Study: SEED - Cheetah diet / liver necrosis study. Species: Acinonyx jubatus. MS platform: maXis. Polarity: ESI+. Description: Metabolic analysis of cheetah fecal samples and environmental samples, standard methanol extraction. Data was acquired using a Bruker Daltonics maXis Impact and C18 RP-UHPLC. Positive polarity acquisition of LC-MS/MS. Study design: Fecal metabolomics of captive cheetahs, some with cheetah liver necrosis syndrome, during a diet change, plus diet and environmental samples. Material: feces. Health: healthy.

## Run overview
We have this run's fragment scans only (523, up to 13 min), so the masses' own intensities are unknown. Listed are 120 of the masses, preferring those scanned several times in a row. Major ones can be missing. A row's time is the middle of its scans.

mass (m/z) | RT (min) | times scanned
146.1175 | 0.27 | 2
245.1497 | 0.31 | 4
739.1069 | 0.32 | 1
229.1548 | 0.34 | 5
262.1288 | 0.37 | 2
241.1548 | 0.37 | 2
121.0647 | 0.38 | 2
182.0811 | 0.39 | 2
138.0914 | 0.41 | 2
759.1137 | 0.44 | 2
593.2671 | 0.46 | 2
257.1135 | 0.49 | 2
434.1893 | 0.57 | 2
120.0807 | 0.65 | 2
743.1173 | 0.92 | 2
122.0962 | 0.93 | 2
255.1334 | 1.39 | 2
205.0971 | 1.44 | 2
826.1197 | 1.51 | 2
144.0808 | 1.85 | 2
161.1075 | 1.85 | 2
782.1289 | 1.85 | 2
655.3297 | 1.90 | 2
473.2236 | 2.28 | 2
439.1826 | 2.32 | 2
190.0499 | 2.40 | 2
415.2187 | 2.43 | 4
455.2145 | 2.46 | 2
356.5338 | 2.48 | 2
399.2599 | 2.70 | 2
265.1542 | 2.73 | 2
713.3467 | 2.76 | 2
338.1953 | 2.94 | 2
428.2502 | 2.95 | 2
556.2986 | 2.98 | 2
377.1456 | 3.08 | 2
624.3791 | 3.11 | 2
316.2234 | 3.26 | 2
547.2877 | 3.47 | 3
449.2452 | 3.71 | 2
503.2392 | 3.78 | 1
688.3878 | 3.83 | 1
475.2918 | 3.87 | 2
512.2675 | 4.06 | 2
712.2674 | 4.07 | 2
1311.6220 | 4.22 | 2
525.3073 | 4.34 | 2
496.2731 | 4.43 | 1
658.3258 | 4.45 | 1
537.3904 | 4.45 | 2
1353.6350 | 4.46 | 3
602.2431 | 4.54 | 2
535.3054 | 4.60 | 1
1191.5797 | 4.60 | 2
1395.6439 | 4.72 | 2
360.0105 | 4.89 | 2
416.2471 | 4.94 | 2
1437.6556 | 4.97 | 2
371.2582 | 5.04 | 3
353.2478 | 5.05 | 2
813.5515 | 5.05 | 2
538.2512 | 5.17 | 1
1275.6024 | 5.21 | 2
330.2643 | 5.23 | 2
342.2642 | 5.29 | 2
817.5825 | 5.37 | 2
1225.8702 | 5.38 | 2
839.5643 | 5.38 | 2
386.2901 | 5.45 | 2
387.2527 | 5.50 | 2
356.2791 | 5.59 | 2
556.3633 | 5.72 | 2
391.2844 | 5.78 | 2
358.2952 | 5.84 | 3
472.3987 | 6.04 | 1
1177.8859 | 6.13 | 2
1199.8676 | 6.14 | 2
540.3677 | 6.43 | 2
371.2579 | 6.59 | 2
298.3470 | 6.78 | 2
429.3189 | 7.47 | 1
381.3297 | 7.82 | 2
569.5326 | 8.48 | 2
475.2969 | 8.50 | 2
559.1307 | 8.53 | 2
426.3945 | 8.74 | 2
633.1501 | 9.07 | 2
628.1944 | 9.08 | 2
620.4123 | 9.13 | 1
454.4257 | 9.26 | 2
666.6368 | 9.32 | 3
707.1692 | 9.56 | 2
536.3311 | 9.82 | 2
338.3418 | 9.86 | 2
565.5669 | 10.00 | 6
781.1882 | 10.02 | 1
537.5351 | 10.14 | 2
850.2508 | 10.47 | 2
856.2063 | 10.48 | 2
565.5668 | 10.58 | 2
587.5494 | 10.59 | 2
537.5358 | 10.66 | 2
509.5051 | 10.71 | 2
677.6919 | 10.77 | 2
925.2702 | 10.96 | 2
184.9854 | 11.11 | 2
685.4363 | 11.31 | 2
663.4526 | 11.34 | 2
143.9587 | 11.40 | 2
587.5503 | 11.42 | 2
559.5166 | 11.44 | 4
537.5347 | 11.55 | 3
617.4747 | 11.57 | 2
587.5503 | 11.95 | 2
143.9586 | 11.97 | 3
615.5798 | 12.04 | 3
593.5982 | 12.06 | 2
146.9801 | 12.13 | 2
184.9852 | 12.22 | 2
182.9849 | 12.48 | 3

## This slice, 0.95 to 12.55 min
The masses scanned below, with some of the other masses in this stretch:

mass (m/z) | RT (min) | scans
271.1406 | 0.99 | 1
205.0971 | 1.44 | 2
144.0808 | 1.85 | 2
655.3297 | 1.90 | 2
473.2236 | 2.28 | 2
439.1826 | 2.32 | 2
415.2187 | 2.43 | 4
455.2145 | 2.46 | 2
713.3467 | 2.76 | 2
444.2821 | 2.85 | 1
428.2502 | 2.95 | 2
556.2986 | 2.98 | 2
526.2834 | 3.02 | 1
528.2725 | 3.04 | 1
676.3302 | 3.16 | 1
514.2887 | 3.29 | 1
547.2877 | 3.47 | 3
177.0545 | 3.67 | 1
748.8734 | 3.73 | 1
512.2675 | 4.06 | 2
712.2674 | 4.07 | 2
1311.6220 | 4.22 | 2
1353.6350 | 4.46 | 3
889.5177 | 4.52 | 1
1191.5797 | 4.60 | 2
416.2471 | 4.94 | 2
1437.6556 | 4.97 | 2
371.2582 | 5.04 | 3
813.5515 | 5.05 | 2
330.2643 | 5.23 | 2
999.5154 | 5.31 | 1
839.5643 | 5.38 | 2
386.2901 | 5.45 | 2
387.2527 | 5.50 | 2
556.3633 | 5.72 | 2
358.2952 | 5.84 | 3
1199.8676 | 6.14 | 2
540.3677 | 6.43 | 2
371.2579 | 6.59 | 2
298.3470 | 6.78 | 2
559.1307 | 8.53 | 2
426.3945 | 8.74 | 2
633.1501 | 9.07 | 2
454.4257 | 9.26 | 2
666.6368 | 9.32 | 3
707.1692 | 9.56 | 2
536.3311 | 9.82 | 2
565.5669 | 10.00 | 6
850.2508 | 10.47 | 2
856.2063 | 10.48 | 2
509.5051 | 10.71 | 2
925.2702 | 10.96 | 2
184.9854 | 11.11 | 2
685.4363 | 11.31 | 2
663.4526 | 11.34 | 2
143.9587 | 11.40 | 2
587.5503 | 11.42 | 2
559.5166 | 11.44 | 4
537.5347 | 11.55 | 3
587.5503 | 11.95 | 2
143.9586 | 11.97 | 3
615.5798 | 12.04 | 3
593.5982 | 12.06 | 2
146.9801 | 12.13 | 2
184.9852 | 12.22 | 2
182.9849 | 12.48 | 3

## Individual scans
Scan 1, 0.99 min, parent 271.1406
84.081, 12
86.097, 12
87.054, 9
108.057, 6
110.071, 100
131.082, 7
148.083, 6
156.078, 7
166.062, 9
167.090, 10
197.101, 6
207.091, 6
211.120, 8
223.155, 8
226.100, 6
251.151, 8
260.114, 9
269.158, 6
C11H19N4O4+; most likely C11H18N4O4 as [M+H]+. No structure assigned. This scan alone may not settle the call. Confidence 0.86.
Fragment ions: 166.062 = C7H8N3O2+; 131.082 = C5H11N2O2+; 110.071 = C5H8N3+; 84.081 = C5H10N+

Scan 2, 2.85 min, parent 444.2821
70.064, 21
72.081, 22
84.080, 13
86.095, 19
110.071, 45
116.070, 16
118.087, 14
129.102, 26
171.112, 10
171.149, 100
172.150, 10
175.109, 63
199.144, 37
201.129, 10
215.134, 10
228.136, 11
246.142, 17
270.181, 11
C20H38N5O6+; most likely C20H37N5O6 as [M+H]+. No structure assigned. Confidence 0.87.
Fragment ions: 270.181 = C13H24N3O3+; 199.144 = C10H19N2O2+; 171.149 = C9H19N2O+; 171.112 = C8H15N2O2+; 129.102 = C6H13N2O+; 116.070 = C5H10NO2+; 110.071 = C5H8N3+; 86.095 = C5H12N+; 72.081 = C4H10N+; 70.064 = C4H8N+
Candidates for C20H37N5O6 [M+H]+, with the chance of each: CC(NC(=O)C(NC(=O)C(N)C(C)C)C(C)C)C(=O)NCC(=O)NC(C(=O)O)C(C)C (in silico), p=19%; something else, p=81%

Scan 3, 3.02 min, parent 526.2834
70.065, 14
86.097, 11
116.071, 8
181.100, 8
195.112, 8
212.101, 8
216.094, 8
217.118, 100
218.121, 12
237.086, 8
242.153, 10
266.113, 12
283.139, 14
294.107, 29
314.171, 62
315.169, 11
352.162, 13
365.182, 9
Fragments with one fitting formula: 86.097 C5H12N+, 70.065 C4H8N+. No confident formula. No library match.

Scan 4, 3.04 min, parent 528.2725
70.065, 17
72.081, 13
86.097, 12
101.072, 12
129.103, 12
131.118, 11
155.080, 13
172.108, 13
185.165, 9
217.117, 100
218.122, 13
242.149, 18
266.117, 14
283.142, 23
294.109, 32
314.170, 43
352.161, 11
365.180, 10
Fragments with one fitting formula: 172.108 C7H14N3O2+, 131.118 C6H15N2O+, 129.103 C6H13N2O+, 86.097 C5H12N+, 70.065 C4H8N+. Often a marker: 70.065 (proline immonium); isomers are possible. No confident formula. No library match.

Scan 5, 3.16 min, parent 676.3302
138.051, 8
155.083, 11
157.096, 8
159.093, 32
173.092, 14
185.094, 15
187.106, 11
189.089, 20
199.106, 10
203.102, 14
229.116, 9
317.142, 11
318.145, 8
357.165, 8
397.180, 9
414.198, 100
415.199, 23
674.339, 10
C31H46N7O10+; most likely C31H45N7O10 as [M+H]+. No structure assigned. Confidence 0.89. Class: Polypeptides. This scan alone may not settle the call.
Fragment ions: 414.198 = C17H28N5O7+; 357.165 = C16H25N2O7+; 318.145 = C16H20N3O4+; 317.142 = C7H21N6O8+; 203.102 = C8H15N2O4+; 189.089 = C10H11N3O+•; 185.094 = C11H11N3+•; 173.092 = C7H13N2O3+
Candidates for C31H45N7O10 [M+H]+, with the chance of each: CC(C)C(N)C(=O)NC(C(=O)NC(Cc1c[nH]c2ccccc12)C(=O)NC(CO)C(=O)N1CCCC1C(=O)NC(CO)C(=O)O)C(C)O (in silico), p=16%; something else, p=84%

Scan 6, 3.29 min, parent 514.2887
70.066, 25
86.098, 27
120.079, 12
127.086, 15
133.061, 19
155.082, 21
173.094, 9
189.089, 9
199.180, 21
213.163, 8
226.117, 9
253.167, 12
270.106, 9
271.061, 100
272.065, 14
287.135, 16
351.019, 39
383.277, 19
Fragments with one fitting formula: 155.082 C7H11N2O2+. No confident formula. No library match.

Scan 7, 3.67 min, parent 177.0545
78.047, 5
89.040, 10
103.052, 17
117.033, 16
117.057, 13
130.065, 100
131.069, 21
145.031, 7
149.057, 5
Tentative composition C10H9O3+. May be an in-source fragment. Some main peaks are unassigned, so the spectrum may be mixed.

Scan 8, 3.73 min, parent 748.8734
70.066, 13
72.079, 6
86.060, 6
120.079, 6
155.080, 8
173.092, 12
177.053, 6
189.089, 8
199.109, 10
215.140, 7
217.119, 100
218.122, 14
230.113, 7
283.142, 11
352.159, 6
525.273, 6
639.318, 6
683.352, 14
Fragments with one fitting formula: 173.092 C7H13N2O3+, 86.060 C4H8NO+. No confident formula. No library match.

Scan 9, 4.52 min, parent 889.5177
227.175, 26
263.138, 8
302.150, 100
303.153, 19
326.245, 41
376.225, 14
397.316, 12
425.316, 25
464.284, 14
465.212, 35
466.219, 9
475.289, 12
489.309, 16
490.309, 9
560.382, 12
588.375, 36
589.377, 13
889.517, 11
[M+H]+ of C47H68N8O9; a weak lead is CC(C)CC(N)C(=O)NC(CC(C)C)C(=O)NC(C(=O)NC(C(=O)NC(Cc1ccc(O)cc1)C(=O)N1CCCC1C(=O)NC(Cc1c[nH]c2ccccc12)C(=O)O)C(C)C)C(C)C or something close to it. Confidence 0.66.
Fragment ions: 889.517 = C47H69N8O9+ (precursor); 588.375 = C31H50N5O6+; 490.309 = C35H40NO+; 489.309 = C27H37N8O+; 475.289 = C24H43O9+; 464.284 = C22H42NO9+; 425.316 = C27H41N2O2+; 397.316 = C19H39N7O2+•; 376.225 = C21H26N7+; 326.245 = C17H32N3O3+; 302.150 = C16H20N3O3+; 227.175 = C12H23N2O2+

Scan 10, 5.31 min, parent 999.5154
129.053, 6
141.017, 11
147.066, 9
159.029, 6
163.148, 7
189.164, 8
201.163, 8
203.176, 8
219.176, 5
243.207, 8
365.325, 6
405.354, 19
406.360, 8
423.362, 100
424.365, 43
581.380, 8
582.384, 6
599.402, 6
Fragments with one fitting formula: 163.148 C12H19+, 159.029 C6H7O5+, 147.066 C7H7N4+. No confident formula. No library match.

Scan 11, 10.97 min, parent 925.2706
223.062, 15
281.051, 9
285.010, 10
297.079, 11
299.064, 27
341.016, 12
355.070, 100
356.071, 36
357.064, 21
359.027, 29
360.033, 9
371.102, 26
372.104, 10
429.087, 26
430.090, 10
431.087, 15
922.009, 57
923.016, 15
Likely siloxane background ion. Confidence 0.95.

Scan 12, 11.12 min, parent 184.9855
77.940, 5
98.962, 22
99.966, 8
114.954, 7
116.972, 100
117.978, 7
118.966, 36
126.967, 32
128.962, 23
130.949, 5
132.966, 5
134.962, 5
Likely inorganic or metal-containing ion. Confidence 0.80.

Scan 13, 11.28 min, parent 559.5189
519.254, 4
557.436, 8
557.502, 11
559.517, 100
Likely inorganic or metal-containing ion. This scan alone may not settle the call. Confidence 0.78.

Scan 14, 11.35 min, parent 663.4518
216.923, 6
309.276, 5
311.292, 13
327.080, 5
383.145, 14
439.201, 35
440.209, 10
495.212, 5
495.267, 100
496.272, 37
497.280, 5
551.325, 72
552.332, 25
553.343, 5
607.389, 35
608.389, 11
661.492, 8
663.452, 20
Likely Tris(2,4-di-tert-butylphenyl)phosphate, CC(C)(C)c1ccc(OP(=O)(Oc2ccc(C(C)(C)C)cc2C(C)(C)C)Oc2ccc(C(C)(C)C)cc2C(C)(C)C)c(C(C)(C)C)c1 (C42H63O4P, [M+H]+).

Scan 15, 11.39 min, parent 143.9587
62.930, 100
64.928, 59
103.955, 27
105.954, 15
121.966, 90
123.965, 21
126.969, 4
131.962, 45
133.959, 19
Likely inorganic or metal-containing ion. Confidence 0.80.

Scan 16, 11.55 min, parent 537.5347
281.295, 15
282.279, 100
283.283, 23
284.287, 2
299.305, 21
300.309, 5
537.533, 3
[M+H]+ of C34H68N2O2; a weak lead is N-[2-(hexadecanoylamino)ethyl]hexadecanamide, CCCCCCCCCCCCCCCC(=O)NCCNC(=O)CCCCCCCCCCCCCCC or something close to it. Confidence 0.68. Class: Fatty Acyls.
Fragment ions: 537.533 = C34H69N2O2+ (precursor); 299.305 = C18H39N2O+; 282.279 = C18H36NO+; 281.295 = C18H37N2+

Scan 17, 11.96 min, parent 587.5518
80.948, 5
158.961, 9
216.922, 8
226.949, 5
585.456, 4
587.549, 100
Likely inorganic or metal-containing ion. Confidence 0.65.

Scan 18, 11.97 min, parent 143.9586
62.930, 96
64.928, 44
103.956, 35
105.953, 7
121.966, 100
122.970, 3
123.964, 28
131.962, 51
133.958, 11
Likely inorganic or metal-containing ion. Confidence 0.80.

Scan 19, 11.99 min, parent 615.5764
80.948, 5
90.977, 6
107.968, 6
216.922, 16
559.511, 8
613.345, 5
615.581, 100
Likely inorganic or metal-containing ion. Confidence 0.80.

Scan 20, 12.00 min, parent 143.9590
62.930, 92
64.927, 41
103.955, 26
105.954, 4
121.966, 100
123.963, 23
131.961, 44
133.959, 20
Likely inorganic or metal-containing ion. Confidence 0.80.

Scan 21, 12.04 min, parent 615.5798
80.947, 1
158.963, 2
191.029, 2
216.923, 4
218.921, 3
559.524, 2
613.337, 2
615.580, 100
Ion formula C38H76N2NaO2+; adduct and structure open. This ion alone may not settle the call.

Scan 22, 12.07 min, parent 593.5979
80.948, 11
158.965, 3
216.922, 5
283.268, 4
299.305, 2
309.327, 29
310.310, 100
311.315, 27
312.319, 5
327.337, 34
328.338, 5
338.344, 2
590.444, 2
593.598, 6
[M+H]+ of C38H76N2O2; probably CCCCCCCCCCCCCCCCCC(=O)NCCNC(=O)CCCCCCCCCCCCCCCCC or a near isomer. Confidence 0.75. Class: Fatty Acyls.
Fragment ions: 593.598 = C38H77N2O2+ (precursor); 327.337 = C20H43N2O+; 310.310 = C20H40NO+; 309.327 = C20H41N2+

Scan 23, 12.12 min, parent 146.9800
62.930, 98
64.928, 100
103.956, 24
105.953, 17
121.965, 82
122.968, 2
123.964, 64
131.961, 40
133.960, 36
Likely inorganic or metal-containing ion. Confidence 0.80.

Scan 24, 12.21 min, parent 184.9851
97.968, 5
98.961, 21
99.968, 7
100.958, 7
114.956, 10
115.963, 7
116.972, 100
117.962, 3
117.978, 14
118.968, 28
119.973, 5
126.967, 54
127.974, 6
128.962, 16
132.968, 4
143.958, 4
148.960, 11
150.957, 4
Likely inorganic or metal-containing ion. Confidence 0.80.

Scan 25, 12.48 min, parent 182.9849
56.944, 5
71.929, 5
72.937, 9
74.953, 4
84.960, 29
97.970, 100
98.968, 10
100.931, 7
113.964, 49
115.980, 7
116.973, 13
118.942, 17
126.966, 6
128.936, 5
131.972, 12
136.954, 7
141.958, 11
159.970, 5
Likely inorganic or metal-containing ion. Confidence 0.80.

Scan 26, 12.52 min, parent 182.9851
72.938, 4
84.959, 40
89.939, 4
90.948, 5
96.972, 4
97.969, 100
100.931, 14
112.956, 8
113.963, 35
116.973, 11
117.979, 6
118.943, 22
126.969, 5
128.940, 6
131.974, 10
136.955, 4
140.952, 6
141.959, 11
Likely inorganic or metal-containing ion. Confidence 0.80.

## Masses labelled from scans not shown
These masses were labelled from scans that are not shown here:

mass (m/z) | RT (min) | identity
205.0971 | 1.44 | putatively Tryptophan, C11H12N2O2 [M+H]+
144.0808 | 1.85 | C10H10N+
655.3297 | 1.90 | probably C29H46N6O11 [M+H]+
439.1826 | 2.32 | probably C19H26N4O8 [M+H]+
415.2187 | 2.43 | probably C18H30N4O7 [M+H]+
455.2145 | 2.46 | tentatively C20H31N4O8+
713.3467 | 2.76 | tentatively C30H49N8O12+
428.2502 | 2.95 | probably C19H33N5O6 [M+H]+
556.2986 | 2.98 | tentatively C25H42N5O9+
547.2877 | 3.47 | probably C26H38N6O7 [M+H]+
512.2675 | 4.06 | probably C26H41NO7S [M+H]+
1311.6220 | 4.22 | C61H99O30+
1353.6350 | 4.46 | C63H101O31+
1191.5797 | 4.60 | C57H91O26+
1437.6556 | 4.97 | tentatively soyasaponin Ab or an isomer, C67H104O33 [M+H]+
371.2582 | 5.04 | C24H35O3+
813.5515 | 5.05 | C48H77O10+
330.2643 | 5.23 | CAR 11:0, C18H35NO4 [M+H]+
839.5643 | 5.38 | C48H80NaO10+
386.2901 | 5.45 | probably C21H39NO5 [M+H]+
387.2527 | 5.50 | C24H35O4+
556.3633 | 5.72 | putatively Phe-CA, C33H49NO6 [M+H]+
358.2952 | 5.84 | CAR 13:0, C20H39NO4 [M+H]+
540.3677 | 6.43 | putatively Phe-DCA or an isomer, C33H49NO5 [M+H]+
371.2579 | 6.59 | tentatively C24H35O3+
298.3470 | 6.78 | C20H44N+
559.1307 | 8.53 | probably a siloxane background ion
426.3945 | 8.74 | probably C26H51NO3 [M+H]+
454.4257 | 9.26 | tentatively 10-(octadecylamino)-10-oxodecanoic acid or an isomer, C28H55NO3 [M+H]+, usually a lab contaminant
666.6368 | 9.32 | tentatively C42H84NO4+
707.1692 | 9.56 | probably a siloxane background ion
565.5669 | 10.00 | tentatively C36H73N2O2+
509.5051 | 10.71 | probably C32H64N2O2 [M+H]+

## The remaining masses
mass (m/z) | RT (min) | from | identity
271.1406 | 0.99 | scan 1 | probably C11H18N4O4 [M+H]+
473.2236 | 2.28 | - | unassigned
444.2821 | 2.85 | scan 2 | probably C20H37N5O6 [M+H]+
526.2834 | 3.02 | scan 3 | unassigned
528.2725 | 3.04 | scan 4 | unassigned
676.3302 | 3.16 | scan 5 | probably C31H45N7O10 [M+H]+
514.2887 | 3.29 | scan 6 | unassigned
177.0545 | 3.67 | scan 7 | tentatively C10H9O3+ (the spectrum may be mixed)
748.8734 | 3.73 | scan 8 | unassigned
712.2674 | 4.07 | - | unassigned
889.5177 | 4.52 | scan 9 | tentatively CC(C)CC(N)C(=O)NC(CC(C)C)C(=O)NC(C(=O)NC(C(=O)NC(Cc1ccc(O)cc1)C(=O)N1CCCC1C(=O)NC(Cc1c[nH]c2ccccc12)C(=O)O)C(C)C)C(C)C or an isomer, C47H68N8O9 [M+H]+
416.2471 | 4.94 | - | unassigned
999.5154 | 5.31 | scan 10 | unassigned
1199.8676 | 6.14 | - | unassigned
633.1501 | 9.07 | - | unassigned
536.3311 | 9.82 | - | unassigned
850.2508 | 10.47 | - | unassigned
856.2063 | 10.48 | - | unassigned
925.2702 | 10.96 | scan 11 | probably a siloxane background ion
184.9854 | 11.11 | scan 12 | probably an inorganic or metal-containing ion
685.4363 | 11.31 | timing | probably [M+Na]+ of the molecule that gives 663.4526 (likely Tris(2,4-di-tert-butylphenyl)phosphate), usually a lab contaminant
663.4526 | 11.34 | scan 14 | likely Tris(2,4-di-tert-butylphenyl)phosphate, C42H63O4P [M+H]+, usually a lab contaminant
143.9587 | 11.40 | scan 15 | probably an inorganic or metal-containing ion
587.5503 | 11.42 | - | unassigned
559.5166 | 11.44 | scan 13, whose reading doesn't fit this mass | unassigned
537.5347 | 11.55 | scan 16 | tentatively N-[2-(hexadecanoylamino)ethyl]hexadecanamide or an isomer, C34H68N2O2 [M+H]+, usually a lab contaminant
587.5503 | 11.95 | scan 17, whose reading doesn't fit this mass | unassigned
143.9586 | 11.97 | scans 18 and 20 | probably an inorganic or metal-containing ion
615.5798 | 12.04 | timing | probably [M+Na]+ of the molecule that gives 593.5982 (C38H76N2O2), usually a lab contaminant
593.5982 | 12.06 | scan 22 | likely CCCCCCCCCCCCCCCCCC(=O)NCCNC(=O)CCCCCCCCCCCCCCCCC or an isomer, C38H76N2O2 [M+H]+, usually a lab contaminant
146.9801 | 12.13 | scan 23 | probably an inorganic or metal-containing ion
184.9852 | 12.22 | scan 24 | probably an inorganic or metal-containing ion
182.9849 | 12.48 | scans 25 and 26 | probably an inorganic or metal-containing ion

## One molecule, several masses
- At 11.34 min, 2 masses probably come from one molecule, likely Tris(2,4-di-tert-butylphenyl)phosphate (C42H63O4P), usually a lab contaminant: 663.4526 [M+H]+ and 685.4363 [M+Na]+.
- At 12.06 min, 2 masses probably come from one molecule, likely CCCCCCCCCCCCCCCCCC(=O)NCCNC(=O)CCCCCCCCCCCCCCCCC or an isomer (C38H76N2O2), usually a lab contaminant: 593.5982 [M+H]+ and 615.5798 [M+Na]+.